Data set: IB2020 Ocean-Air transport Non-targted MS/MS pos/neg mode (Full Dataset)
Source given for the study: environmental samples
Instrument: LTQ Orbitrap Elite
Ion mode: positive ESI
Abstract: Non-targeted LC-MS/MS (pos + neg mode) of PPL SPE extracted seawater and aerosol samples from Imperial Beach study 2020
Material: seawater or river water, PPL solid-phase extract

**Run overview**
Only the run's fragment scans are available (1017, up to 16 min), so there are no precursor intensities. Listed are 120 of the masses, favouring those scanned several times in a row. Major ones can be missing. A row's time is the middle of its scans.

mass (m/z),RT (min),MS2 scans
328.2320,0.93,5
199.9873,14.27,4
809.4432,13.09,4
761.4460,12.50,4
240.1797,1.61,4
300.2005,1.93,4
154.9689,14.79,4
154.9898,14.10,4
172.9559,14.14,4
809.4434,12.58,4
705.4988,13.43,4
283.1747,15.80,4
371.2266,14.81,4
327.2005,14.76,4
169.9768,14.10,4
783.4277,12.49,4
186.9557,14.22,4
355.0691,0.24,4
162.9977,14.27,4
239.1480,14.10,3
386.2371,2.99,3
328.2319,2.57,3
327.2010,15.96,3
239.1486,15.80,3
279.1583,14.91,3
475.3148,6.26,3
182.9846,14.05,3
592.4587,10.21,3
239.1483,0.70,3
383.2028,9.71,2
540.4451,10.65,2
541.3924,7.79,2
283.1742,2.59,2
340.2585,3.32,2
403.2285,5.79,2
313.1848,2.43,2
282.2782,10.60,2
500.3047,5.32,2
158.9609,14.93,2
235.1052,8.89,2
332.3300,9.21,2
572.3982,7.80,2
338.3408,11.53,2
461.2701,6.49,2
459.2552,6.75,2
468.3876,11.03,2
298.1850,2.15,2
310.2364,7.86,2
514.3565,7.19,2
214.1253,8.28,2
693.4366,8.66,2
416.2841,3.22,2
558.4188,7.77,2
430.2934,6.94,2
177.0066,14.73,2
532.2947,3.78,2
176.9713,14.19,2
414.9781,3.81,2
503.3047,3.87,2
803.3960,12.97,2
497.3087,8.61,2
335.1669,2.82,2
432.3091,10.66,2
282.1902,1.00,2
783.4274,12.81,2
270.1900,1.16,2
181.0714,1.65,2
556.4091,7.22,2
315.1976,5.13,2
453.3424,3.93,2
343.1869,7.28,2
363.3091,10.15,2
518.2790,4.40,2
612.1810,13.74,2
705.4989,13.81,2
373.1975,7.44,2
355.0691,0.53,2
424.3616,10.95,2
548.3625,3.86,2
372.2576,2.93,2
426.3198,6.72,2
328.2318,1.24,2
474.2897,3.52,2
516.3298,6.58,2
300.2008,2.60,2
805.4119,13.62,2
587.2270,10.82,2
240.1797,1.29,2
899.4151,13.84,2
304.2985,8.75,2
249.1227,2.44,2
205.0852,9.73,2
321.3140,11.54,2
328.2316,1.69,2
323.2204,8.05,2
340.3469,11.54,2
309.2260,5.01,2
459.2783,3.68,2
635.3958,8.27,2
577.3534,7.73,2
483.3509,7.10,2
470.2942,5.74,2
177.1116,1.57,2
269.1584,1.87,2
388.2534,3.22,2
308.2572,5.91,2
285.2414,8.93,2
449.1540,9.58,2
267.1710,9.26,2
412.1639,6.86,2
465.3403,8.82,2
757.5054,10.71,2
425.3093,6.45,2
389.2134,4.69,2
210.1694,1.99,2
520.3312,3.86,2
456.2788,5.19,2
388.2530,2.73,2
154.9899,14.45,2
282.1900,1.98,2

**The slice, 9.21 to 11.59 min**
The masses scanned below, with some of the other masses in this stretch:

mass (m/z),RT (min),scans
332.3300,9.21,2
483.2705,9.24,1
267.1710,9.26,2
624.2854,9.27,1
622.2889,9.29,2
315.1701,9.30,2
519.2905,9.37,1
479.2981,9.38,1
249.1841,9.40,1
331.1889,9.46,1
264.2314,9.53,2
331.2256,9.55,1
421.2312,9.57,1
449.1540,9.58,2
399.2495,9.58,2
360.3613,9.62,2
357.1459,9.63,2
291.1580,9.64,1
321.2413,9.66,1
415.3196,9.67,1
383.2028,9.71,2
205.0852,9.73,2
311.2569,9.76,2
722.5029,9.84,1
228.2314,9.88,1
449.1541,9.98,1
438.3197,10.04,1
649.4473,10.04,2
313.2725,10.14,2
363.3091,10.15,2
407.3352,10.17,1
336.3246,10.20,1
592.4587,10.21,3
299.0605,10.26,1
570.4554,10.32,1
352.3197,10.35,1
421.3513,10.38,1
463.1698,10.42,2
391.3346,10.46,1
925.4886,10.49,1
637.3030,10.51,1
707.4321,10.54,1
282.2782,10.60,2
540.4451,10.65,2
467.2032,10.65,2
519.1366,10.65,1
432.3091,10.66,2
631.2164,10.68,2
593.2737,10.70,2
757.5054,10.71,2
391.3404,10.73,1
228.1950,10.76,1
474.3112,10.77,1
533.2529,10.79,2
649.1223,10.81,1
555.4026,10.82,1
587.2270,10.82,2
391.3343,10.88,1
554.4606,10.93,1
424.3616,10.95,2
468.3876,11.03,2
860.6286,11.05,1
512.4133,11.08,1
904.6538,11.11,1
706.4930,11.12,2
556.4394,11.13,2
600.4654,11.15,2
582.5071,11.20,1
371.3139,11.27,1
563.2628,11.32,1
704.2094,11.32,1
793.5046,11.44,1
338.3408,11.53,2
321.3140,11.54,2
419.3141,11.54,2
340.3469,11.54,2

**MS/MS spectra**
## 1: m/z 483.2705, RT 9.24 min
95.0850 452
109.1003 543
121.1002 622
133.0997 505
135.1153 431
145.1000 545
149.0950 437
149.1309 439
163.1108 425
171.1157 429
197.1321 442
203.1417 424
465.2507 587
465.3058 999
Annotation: By mass alone: 171.1157 C13H15+, 163.1108 C11H15O+, 149.1309 C11H17+, 149.0950 C10H13O+, 145.1000 C11H13+, 121.1002 C9H13+, 109.1003 C8H13+, 95.0850 C7H11+. Formula: undetermined. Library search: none.

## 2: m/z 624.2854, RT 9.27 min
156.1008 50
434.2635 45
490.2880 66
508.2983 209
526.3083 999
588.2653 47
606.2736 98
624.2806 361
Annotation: The ion is best explained as C36H44ClFNO5+.
Peak formulas, by exact mass: 624.2806: precursor; 606.2736: C36H42ClFNO4+ loss of H2O; 526.3083: C35H41FNO2+ loss of CH3ClO3; 508.2983: C35H39FNO+; 490.2880: C35H37FN+; 156.1008: C8H14NO2+

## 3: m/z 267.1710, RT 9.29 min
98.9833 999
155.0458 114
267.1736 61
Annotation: [M+H]+ of C12H27O4P: Tributyl phosphate, CCCCOP(=O)(OCCCC)OCCCC. Confidence 0.91. Likely class: Organic phosphoric acids and derivatives.
Chance of each structure for C12H27O4P [M+H]+: 91% Tributyl phosphate, CCCCOP(=O)(OCCCC)OCCCC; 9% not listed
Peak formulas, by exact mass: 155.0458: C4H12O4P+; 98.9833: H4O4P+

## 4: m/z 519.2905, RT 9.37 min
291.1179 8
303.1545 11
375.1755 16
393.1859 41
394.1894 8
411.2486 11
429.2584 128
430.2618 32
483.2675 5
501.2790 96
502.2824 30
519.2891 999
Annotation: Ion C27H44NaO8+, likely [M+Na]+ of C27H44O8; structure open. Confidence 0.99.
Peak formulas, by exact mass: 519.2891: precursor; 501.2790: C27H42NaO7+ loss of H2O; 429.2584: C24H38NaO5+ loss of C3H6O3; 411.2486: C24H36NaO4+; 393.1859: C19H30NaO7+; 375.1755: C19H28NaO6+; 303.1545: C16H24NaO4+; 291.1179: C14H20NaO5+

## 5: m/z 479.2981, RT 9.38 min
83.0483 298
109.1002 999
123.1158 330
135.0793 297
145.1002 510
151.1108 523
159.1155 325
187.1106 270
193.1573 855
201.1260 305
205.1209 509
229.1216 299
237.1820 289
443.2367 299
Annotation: Ion formula C27H43O7+; adduct and structure open. Confidence 1.00.
Peak formulas, by exact mass: 229.1216: C15H17O2+; 205.1209: C13H17O2+; 201.1260: C14H17O+; 193.1573: C13H21O+; 187.1106: C13H15O+; 159.1155: C12H15+; 151.1108: C10H15O+; 145.1002: C11H13+; 135.0793: C9H11O+; 123.1158: C9H15+; 109.1002: C8H13+; 83.0483: C5H7O+

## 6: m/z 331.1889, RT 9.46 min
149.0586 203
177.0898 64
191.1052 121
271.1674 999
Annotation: Ion formula C20H27O4+; adduct and structure open. Confidence 1.00.
Peak formulas, by exact mass: 271.1674: C18H23O2+ loss of C2H4O2; 191.1052: C12H15O2+; 177.0898: C11H13O2+; 149.0586: C9H9O2+

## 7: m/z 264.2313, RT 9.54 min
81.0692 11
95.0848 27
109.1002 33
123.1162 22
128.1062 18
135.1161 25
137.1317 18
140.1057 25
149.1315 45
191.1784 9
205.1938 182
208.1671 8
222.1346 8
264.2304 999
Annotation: Ion formula C17H30NO+; adduct and structure open. Confidence 1.00.
Peak formulas, by exact mass: 264.2304: precursor; 208.1671: C13H22NO+ loss of C4H8; 205.1938: C15H25+ loss of C2H5NO; 191.1784: C14H23+ loss of C3H7NO; 149.1315: C11H17+; 140.1057: C8H14NO+; 137.1317: C10H17+; 135.1161: C10H15+; 128.1062: C7H14NO+; 123.1162: C9H15+; 109.1002: C8H13+; 95.0848: C7H11+; 81.0692: C6H9+

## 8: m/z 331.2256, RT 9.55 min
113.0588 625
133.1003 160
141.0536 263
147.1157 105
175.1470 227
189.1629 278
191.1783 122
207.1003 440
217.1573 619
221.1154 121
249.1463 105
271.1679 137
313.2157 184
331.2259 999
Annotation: Ion formula C21H31O3+; adduct and structure open. Confidence 0.98.
Peak formulas, by exact mass: 331.2259: precursor; 271.1679: C18H23O2+ loss of C3H8O; 249.1463: C15H21O3+ loss of C6H10; 221.1154: C13H17O3+; 217.1573: C15H21O+; 207.1003: C12H15O3+; 191.1783: C14H23+; 189.1629: C14H21+; 175.1470: C13H19+; 147.1157: C11H15+; 141.0536: C7H9O3+; 133.1003: C10H13+; 113.0588: C6H9O2+

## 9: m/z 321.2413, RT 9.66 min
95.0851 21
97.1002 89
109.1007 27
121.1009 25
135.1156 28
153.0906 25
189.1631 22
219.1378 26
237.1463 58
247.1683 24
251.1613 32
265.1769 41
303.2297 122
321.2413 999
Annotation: Ion C20H33O3+, likely [M+H]+ of C20H32O3; structure open. Confidence 0.85.
Peak formulas, by exact mass: 321.2413: precursor; 303.2297: C20H31O2+ loss of H2O; 265.1769: C16H25O3+ loss of C4H8; 247.1683: C16H23O2+ loss of C4H10O; 237.1463: C14H21O3+ loss of C6H12; 189.1631: C14H21+; 153.0906: C9H13O2+; 135.1156: C10H15+; 121.1009: C9H13+; 109.1007: C8H13+; 97.1002: C7H13+; 95.0851: C7H11+

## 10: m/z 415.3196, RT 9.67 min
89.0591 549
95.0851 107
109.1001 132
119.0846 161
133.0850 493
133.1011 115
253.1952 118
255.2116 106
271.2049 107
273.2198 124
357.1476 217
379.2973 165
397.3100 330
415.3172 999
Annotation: Ion formula C27H43O3+; adduct and structure open. Confidence 1.00. Likely class: Steroids and steroid derivatives.
Peak formulas, by exact mass: 415.3172: precursor; 379.2973: C27H39O+ loss of 2 H2O; 273.2198: C19H29O+; 133.1011: C10H13+; 119.0846: C9H11+; 109.1001: C8H13+; 95.0851: C7H11+

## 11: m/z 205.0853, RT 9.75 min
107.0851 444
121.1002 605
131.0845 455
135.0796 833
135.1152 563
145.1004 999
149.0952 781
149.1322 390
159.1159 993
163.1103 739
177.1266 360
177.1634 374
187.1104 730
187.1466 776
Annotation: Ion formula C12H13O3+; adduct and structure open.

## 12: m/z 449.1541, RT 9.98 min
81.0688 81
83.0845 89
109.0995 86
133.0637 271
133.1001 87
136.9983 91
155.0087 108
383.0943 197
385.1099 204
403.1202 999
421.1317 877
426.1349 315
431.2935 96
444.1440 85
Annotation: By mass alone: 133.1001 C10H13+, 83.0845 C6H11+, 81.0688 C6H9+. Formula: undetermined. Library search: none.

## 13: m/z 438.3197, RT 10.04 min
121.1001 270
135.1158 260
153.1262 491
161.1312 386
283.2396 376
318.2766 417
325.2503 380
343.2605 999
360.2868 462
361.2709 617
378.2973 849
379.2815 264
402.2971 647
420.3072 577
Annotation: Ion formula C25H44NO5+; adduct and structure open. Confidence 0.99.
Peak formulas, by exact mass: 420.3072: C25H42NO4+ loss of H2O; 402.2971: C25H40NO3+ loss of 2 H2O; 379.2815: C23H39O4+ loss of C2H5NO; 378.2973: C23H40NO3+ loss of C2H4O2; 361.2709: C23H37O3+ loss of C2H7NO2; 360.2868: C23H38NO2+ loss of C2H6O3; 343.2605: C23H35O2+; 325.2503: C23H33O+; 318.2766: C21H36NO+; 161.1312: C12H17+; 153.1262: C10H17O+; 135.1158: C10H15+; 121.1001: C9H13+

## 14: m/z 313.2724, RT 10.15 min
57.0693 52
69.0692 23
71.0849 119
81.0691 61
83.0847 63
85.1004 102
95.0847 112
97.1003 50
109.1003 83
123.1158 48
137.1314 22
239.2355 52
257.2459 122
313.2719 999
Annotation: Ion formula C19H37O3+; adduct and structure open. Confidence 1.00.
Peak formulas, by exact mass: 313.2719: precursor; 257.2459: C16H33O2+ loss of C3H4O; 239.2355: C16H31O+ loss of C3H6O2; 137.1314: C10H17+; 123.1158: C9H15+; 109.1003: C8H13+; 97.1003: C7H13+; 95.0847: C7H11+; 85.1004: C6H13+; 83.0847: C6H11+; 81.0691: C6H9+; 71.0849: C5H11+; 69.0692: C5H9+; 57.0693: C4H9+

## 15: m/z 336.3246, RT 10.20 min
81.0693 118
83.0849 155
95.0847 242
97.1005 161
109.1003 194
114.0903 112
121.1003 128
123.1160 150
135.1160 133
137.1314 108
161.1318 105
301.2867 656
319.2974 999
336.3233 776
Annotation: Ion formula C22H42NO+; adduct and structure open. May be an in-source fragment. Confidence 0.99.
Peak formulas, by exact mass: 336.3233: precursor; 319.2974: C22H39O+ loss of NH3; 301.2867: C22H37+ loss of H2O + NH3; 161.1318: C12H17+; 137.1314: C10H17+; 135.1160: C10H15+; 123.1160: C9H15+; 121.1003: C9H13+; 114.0903: C6H12NO+; 109.1003: C8H13+; 97.1005: C7H13+; 95.0847: C7H11+; 83.0849: C6H11+; 81.0693: C6H9+

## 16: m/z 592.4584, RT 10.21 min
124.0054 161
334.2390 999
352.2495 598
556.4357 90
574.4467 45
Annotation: Ion C32H66NO6S+, likely [M+H]+ of C32H65NO6S; structure open. Confidence 0.96.
Chance of each structure for C32H65NO6S [M+H]+: 23% CC(C)CCCCCCCCCCCC(O)C(CS(=O)(=O)O)NC(=O)C(O)CCCCCCCCCCC(C)C; 3% CCCCCCCCCCCCCCC(O)C(CS(=O)(=O)O)NC(=O)C(O)CCCCCCCCCCCCC; 74% not listed
Peak formulas, by exact mass: 574.4467: C32H64NO5S+ loss of H2O; 556.4357: C32H62NO4S+ loss of 2 H2O; 352.2495: C17H38NO4S+; 334.2390: C17H36NO3S+; 124.0054: C2H6NO3S+

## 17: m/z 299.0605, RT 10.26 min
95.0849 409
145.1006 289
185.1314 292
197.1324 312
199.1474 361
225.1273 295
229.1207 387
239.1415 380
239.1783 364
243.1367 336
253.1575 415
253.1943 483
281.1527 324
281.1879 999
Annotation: By mass alone: 95.0849 C7H11+. Formula: undetermined. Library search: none.

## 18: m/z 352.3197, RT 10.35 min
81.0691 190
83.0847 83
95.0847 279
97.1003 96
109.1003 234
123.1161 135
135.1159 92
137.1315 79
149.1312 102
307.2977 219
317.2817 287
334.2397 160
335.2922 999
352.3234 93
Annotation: Ion formula C22H42NO2+; adduct and structure open. Confidence 0.99.
Peak formulas, by exact mass: 335.2922: C22H39O2+ loss of NH3; 317.2817: C22H37O+ loss of H2O + NH3; 307.2977: C21H39O+ loss of CH3NO; 149.1312: C11H17+; 137.1315: C10H17+; 135.1159: C10H15+; 123.1161: C9H15+; 109.1003: C8H13+; 97.1003: C7H13+; 95.0847: C7H11+; 83.0847: C6H11+; 81.0691: C6H9+

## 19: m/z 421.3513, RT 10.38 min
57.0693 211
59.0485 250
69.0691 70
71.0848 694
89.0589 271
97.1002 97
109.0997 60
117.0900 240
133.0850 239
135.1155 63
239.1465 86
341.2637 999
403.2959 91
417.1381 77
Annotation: Ion C23H49O6+, likely [M+H]+ of C23H48O6; structure open. Confidence 0.95.
Peak formulas, by exact mass: 239.1465: C10H23O6+; 135.1155: C10H15+; 117.0900: C6H13O2+; 109.0997: C8H13+; 97.1002: C7H13+; 71.0848: C5H11+; 69.0691: C5H9+; 59.0485: C3H7O+; 57.0693: C4H9+

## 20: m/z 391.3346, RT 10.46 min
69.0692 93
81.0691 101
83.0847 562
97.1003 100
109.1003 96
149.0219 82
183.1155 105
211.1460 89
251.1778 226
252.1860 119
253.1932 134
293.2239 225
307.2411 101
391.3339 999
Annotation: Ion formula C29H43+; adduct and structure open. Confidence 0.99.
Chance of each structure for C29H46O2 [M+H-2H2O]+: 10% CCC(C=CC(C)C1CC=C2C3=C(CCC21C)C1(C)CCC(O)CC1(O)CC3)C(C)C; 90% not listed
Peak formulas, by exact mass: 391.3339: precursor; 293.2239: C22H29+ loss of C7H14; 253.1932: C19H25+; 252.1860: C19H24+•; 251.1778: C19H23+; 211.1460: C16H19+; 183.1155: C14H15+; 109.1003: C8H13+; 97.1003: C7H13+; 83.0847: C6H11+; 81.0691: C6H9+; 69.0692: C5H9+

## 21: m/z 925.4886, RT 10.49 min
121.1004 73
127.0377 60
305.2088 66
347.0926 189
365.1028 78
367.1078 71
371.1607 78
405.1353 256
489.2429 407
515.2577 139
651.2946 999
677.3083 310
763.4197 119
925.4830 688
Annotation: By mass alone: 127.0377 C6H7O3+, 121.1004 C9H13+. Formula: undetermined. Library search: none.

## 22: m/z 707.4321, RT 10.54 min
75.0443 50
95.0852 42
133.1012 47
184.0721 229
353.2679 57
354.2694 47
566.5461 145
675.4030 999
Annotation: Best ion formula, uncertain: C37H64NaO11+. Confidence 0.59.
Chance of each structure for C37H64O11 [M+Na]+: 21% Kijimicin, CCC(O)C1(C)CC(C)C(O)(C2CC(C)C(C3(C)CCC(C4CCC5(O4)OC(C(C)C(OC)C(C)C(=O)O)C(C)C(OC)C5C)O3)O2)O1; 79% not listed
Peak formulas, by exact mass: 675.4030: C36H60NaO10+ loss of CH4O; 133.1012: C10H13+; 95.0852: C7H11+; 75.0443: C3H7O2+

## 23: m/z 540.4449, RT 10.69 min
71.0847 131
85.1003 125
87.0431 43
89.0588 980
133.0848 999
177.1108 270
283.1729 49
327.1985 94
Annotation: Ion C28H62NO8+, likely [M+NH4]+ of C28H58O8; structure open. Confidence 0.99.
Chance of each structure for C28H58O8 [M+NH4]+: 53% CCCCCCCCCCCCCCOCCOCCOCCOCCOCCOCCOCCO; 47% not listed
Peak formulas, by exact mass: 327.1985: C14H31O8+; 283.1729: C12H27O7+; 87.0431: C4H7O2+; 85.1003: C6H13+; 71.0847: C5H11+

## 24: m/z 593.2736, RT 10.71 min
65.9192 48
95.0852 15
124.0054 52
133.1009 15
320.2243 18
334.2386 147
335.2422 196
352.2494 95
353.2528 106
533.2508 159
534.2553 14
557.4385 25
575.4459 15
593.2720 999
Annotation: Best ion formula, uncertain: C35H37N4O5+. This scan alone may not settle the call.

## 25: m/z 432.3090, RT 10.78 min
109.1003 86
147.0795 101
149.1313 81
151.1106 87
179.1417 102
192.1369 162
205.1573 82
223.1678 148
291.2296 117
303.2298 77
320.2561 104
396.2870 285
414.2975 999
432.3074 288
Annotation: Ion formula C26H42NO4+; adduct and structure open. Confidence 0.99.
Peak formulas, by exact mass: 432.3074: precursor; 414.2975: C26H40NO3+ loss of H2O; 396.2870: C26H38NO2+ loss of 2 H2O; 320.2561: C20H34NO2+; 303.2298: C20H31O2+; 291.2296: C19H31O2+; 223.1678: C14H23O2+; 205.1573: C14H21O+; 192.1369: C12H18NO+; 179.1417: C12H19O+; 151.1106: C10H15O+; 149.1313: C11H17+; 147.0795: C10H11O+; 109.1003: C8H13+

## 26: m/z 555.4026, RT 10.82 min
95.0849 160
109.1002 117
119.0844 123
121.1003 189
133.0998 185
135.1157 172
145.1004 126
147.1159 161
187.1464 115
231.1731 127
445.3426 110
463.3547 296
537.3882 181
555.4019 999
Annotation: Ion formula C35H55O5+; adduct and structure open. Confidence 0.98.
Peak formulas, by exact mass: 555.4019: precursor; 463.3547: C32H47O2+ loss of C3H8O3; 445.3426: C32H45O+; 231.1731: C16H23O+; 187.1464: C14H19+; 147.1159: C11H15+; 145.1004: C11H13+; 135.1157: C10H15+; 133.0998: C10H13+; 121.1003: C9H13+; 119.0844: C9H11+; 109.1002: C8H13+; 95.0849: C7H11+

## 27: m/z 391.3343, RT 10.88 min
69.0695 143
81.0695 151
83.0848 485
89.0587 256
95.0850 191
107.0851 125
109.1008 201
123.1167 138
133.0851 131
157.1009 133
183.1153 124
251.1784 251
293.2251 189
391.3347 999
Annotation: Ion formula C29H43+; adduct and structure open. Confidence 0.99.
Chance of each structure for C29H46O2 [M+H-2H2O]+: 10% CCC(C=CC(C)C1CC=C2C3=C(CCC21C)C1(C)CCC(O)CC1(O)CC3)C(C)C; 90% not listed
Peak formulas, by exact mass: 391.3347: precursor; 293.2251: C22H29+ loss of C7H14; 251.1784: C19H23+; 183.1153: C14H15+; 157.1009: C12H13+; 123.1167: C9H15+; 109.1008: C8H13+; 107.0851: C8H11+; 95.0850: C7H11+; 83.0848: C6H11+; 81.0695: C6H9+; 69.0695: C5H9+

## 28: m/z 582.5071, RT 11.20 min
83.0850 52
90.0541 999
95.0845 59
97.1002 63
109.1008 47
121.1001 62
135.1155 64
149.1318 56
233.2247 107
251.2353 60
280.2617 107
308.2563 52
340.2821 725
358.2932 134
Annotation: Ion C35H68NO5+, likely [M+H]+ of C35H67NO5; structure open. Confidence 0.98.
Chance of each structure for C35H67NO5 [M+H]+: 20% COC(=O)CNC(=O)CC(CCCCCCCCCCCC(C)C)OC(=O)CCCCCCCCCCCC(C)C (in silico); 80% not listed
Peak formulas, by exact mass: 358.2932: C20H40NO4+; 340.2821: C20H38NO3+; 308.2563: C19H34NO2+; 280.2617: C18H34NO+; 251.2353: C17H31O+; 233.2247: C17H29+; 149.1318: C11H17+; 135.1155: C10H15+; 121.1001: C9H13+; 109.1008: C8H13+; 97.1002: C7H13+; 95.0845: C7H11+; 90.0541: C3H8NO2+; 83.0850: C6H11+

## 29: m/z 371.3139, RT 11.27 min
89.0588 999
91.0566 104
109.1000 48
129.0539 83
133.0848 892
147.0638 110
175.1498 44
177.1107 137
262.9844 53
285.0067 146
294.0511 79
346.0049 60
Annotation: Ion C22H43O4+, likely [M+H]+ of C22H42O4; structure open. Confidence 0.94.
Peak formulas, by exact mass: 147.0638: C6H11O4+; 129.0539: C6H9O3+; 109.1000: C8H13+

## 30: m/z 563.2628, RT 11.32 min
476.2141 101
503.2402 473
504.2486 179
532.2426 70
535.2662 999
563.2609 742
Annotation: Precursor loses CO to 535.2662, C2H4O2 to 503.2402. Formula: undetermined. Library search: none.

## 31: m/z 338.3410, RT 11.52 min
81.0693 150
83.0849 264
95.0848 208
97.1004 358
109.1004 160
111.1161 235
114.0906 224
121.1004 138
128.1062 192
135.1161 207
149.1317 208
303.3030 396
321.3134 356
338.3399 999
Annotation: Lipid FA 22:1 amide (C22H43NO, [M+H]+), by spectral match.
Peak formulas, by exact mass: 338.3399: precursor; 321.3134: C22H41O+ loss of NH3; 303.3030: C22H39+ loss of H2O + NH3; 149.1317: C11H17+; 135.1161: C10H15+; 128.1062: C7H14NO+; 121.1004: C9H13+; 114.0906: C6H12NO+; 111.1161: C8H15+; 109.1004: C8H13+; 97.1004: C7H13+; 95.0848: C7H11+; 83.0849: C6H11+; 81.0693: C6H9+

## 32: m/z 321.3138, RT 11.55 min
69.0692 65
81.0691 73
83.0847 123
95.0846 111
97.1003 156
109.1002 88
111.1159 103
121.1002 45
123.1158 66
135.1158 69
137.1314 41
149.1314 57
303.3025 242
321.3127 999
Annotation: Elutes with scan 31, and together they fit one molecule, C22H43NO, as [M+H]+ there and [M+H-NH3]+ here. So this ion is probably C22H41O+.
Peak formulas, by exact mass: 321.3127: precursor; 303.3025: C22H39+ loss of H2O; 149.1314: C11H17+; 137.1314: C10H17+; 135.1158: C10H15+; 123.1158: C9H15+; 121.1002: C9H13+; 111.1159: C8H15+; 109.1002: C8H13+; 97.1003: C7H13+; 95.0846: C7H11+; 83.0847: C6H11+; 81.0691: C6H9+; 69.0692: C5H9+

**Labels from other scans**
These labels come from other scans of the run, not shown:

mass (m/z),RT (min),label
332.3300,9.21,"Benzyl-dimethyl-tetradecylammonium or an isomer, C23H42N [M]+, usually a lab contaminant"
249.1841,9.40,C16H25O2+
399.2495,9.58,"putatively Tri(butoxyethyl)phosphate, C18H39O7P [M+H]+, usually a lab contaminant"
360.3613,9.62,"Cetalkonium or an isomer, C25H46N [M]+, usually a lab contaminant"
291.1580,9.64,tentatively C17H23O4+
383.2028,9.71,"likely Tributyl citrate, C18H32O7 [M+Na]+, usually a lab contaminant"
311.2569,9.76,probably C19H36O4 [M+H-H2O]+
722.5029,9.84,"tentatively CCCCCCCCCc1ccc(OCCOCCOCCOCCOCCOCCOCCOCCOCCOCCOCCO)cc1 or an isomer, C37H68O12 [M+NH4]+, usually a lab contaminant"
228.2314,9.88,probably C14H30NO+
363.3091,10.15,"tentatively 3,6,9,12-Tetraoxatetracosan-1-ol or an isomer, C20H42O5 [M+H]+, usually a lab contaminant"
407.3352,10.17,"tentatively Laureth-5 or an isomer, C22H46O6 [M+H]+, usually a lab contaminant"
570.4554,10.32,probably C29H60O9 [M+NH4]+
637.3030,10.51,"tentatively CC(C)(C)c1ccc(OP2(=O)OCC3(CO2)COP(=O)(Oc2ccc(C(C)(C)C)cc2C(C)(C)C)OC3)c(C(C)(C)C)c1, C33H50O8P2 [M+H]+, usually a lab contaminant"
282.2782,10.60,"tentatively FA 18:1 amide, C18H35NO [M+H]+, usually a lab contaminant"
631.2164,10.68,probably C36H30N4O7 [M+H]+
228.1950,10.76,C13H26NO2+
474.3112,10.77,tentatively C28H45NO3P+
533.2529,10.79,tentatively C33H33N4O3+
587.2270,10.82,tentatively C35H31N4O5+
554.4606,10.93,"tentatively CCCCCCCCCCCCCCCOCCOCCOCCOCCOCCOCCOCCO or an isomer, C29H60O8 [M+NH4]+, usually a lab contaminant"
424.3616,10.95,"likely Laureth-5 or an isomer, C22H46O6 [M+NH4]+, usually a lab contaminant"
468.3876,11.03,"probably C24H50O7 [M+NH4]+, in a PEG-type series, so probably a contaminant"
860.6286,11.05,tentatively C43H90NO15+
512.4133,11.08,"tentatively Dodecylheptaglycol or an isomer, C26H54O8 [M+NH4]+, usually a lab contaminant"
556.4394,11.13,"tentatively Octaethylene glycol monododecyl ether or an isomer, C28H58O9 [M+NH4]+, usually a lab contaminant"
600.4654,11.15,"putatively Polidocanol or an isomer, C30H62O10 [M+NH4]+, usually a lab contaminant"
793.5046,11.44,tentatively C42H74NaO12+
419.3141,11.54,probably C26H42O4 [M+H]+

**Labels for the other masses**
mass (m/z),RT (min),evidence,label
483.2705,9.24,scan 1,unassigned
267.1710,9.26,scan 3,"Tributyl phosphate, C12H27O4P [M+H]+, usually a lab contaminant"
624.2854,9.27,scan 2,C36H44ClFNO5+
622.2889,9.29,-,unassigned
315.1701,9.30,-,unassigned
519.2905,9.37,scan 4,probably C27H44O8 [M+Na]+
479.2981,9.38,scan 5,C27H43O7+
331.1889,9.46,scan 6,C20H27O4+
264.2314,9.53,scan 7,C17H30NO+
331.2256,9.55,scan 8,C21H31O3+
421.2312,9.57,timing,"probably [M+Na]+ of the molecule that gives 399.2495 (putatively Tri(butoxyethyl)phosphate), usually a lab contaminant"
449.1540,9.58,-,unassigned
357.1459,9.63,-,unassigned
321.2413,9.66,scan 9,probably C20H32O3 [M+H]+
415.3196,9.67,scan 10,C27H43O3+
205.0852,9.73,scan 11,probably C12H13O3+
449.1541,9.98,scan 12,unassigned
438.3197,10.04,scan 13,C25H44NO5+
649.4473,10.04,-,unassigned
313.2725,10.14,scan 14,C19H37O3+
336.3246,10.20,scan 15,C22H42NO+
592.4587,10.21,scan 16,probably C32H65NO6S [M+H]+
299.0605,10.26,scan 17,unassigned
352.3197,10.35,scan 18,C22H42NO2+
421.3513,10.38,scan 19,probably C23H48O6 [M+H]+
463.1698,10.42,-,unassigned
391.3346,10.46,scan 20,C29H43+
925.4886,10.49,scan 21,unassigned
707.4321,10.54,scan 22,tentatively C37H64NaO11+
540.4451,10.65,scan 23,probably C28H58O8 [M+NH4]+
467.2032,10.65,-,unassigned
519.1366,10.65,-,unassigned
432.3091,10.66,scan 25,C26H42NO4+
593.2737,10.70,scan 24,tentatively C35H37N4O5+
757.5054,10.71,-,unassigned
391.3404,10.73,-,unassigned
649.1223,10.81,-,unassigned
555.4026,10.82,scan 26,C35H55O5+
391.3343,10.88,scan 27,C29H43+
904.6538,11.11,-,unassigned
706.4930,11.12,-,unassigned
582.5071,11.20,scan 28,probably C35H67NO5 [M+H]+
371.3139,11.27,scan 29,probably C22H42O4 [M+H]+
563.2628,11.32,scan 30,unassigned
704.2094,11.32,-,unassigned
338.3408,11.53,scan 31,"putatively FA 22:1 amide, C22H43NO [M+H]+, usually a lab contaminant"
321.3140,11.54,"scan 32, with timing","probably [M+H-NH3]+ of the molecule that gives 338.3408 (putatively FA 22:1 amide), usually a lab contaminant"
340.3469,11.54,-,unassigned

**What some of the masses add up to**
- At 9.58 min, 2 masses probably come from one molecule, putatively Tri(butoxyethyl)phosphate (C18H39O7P), usually a lab contaminant: 399.2495 [M+H]+ and 421.2312 [M+Na]+.
- At 11.53 min, 2 masses probably come from one molecule, putatively FA 22:1 amide (C22H43NO), usually a lab contaminant: 338.3408 [M+H]+ and 321.3140 [M+H-NH3]+.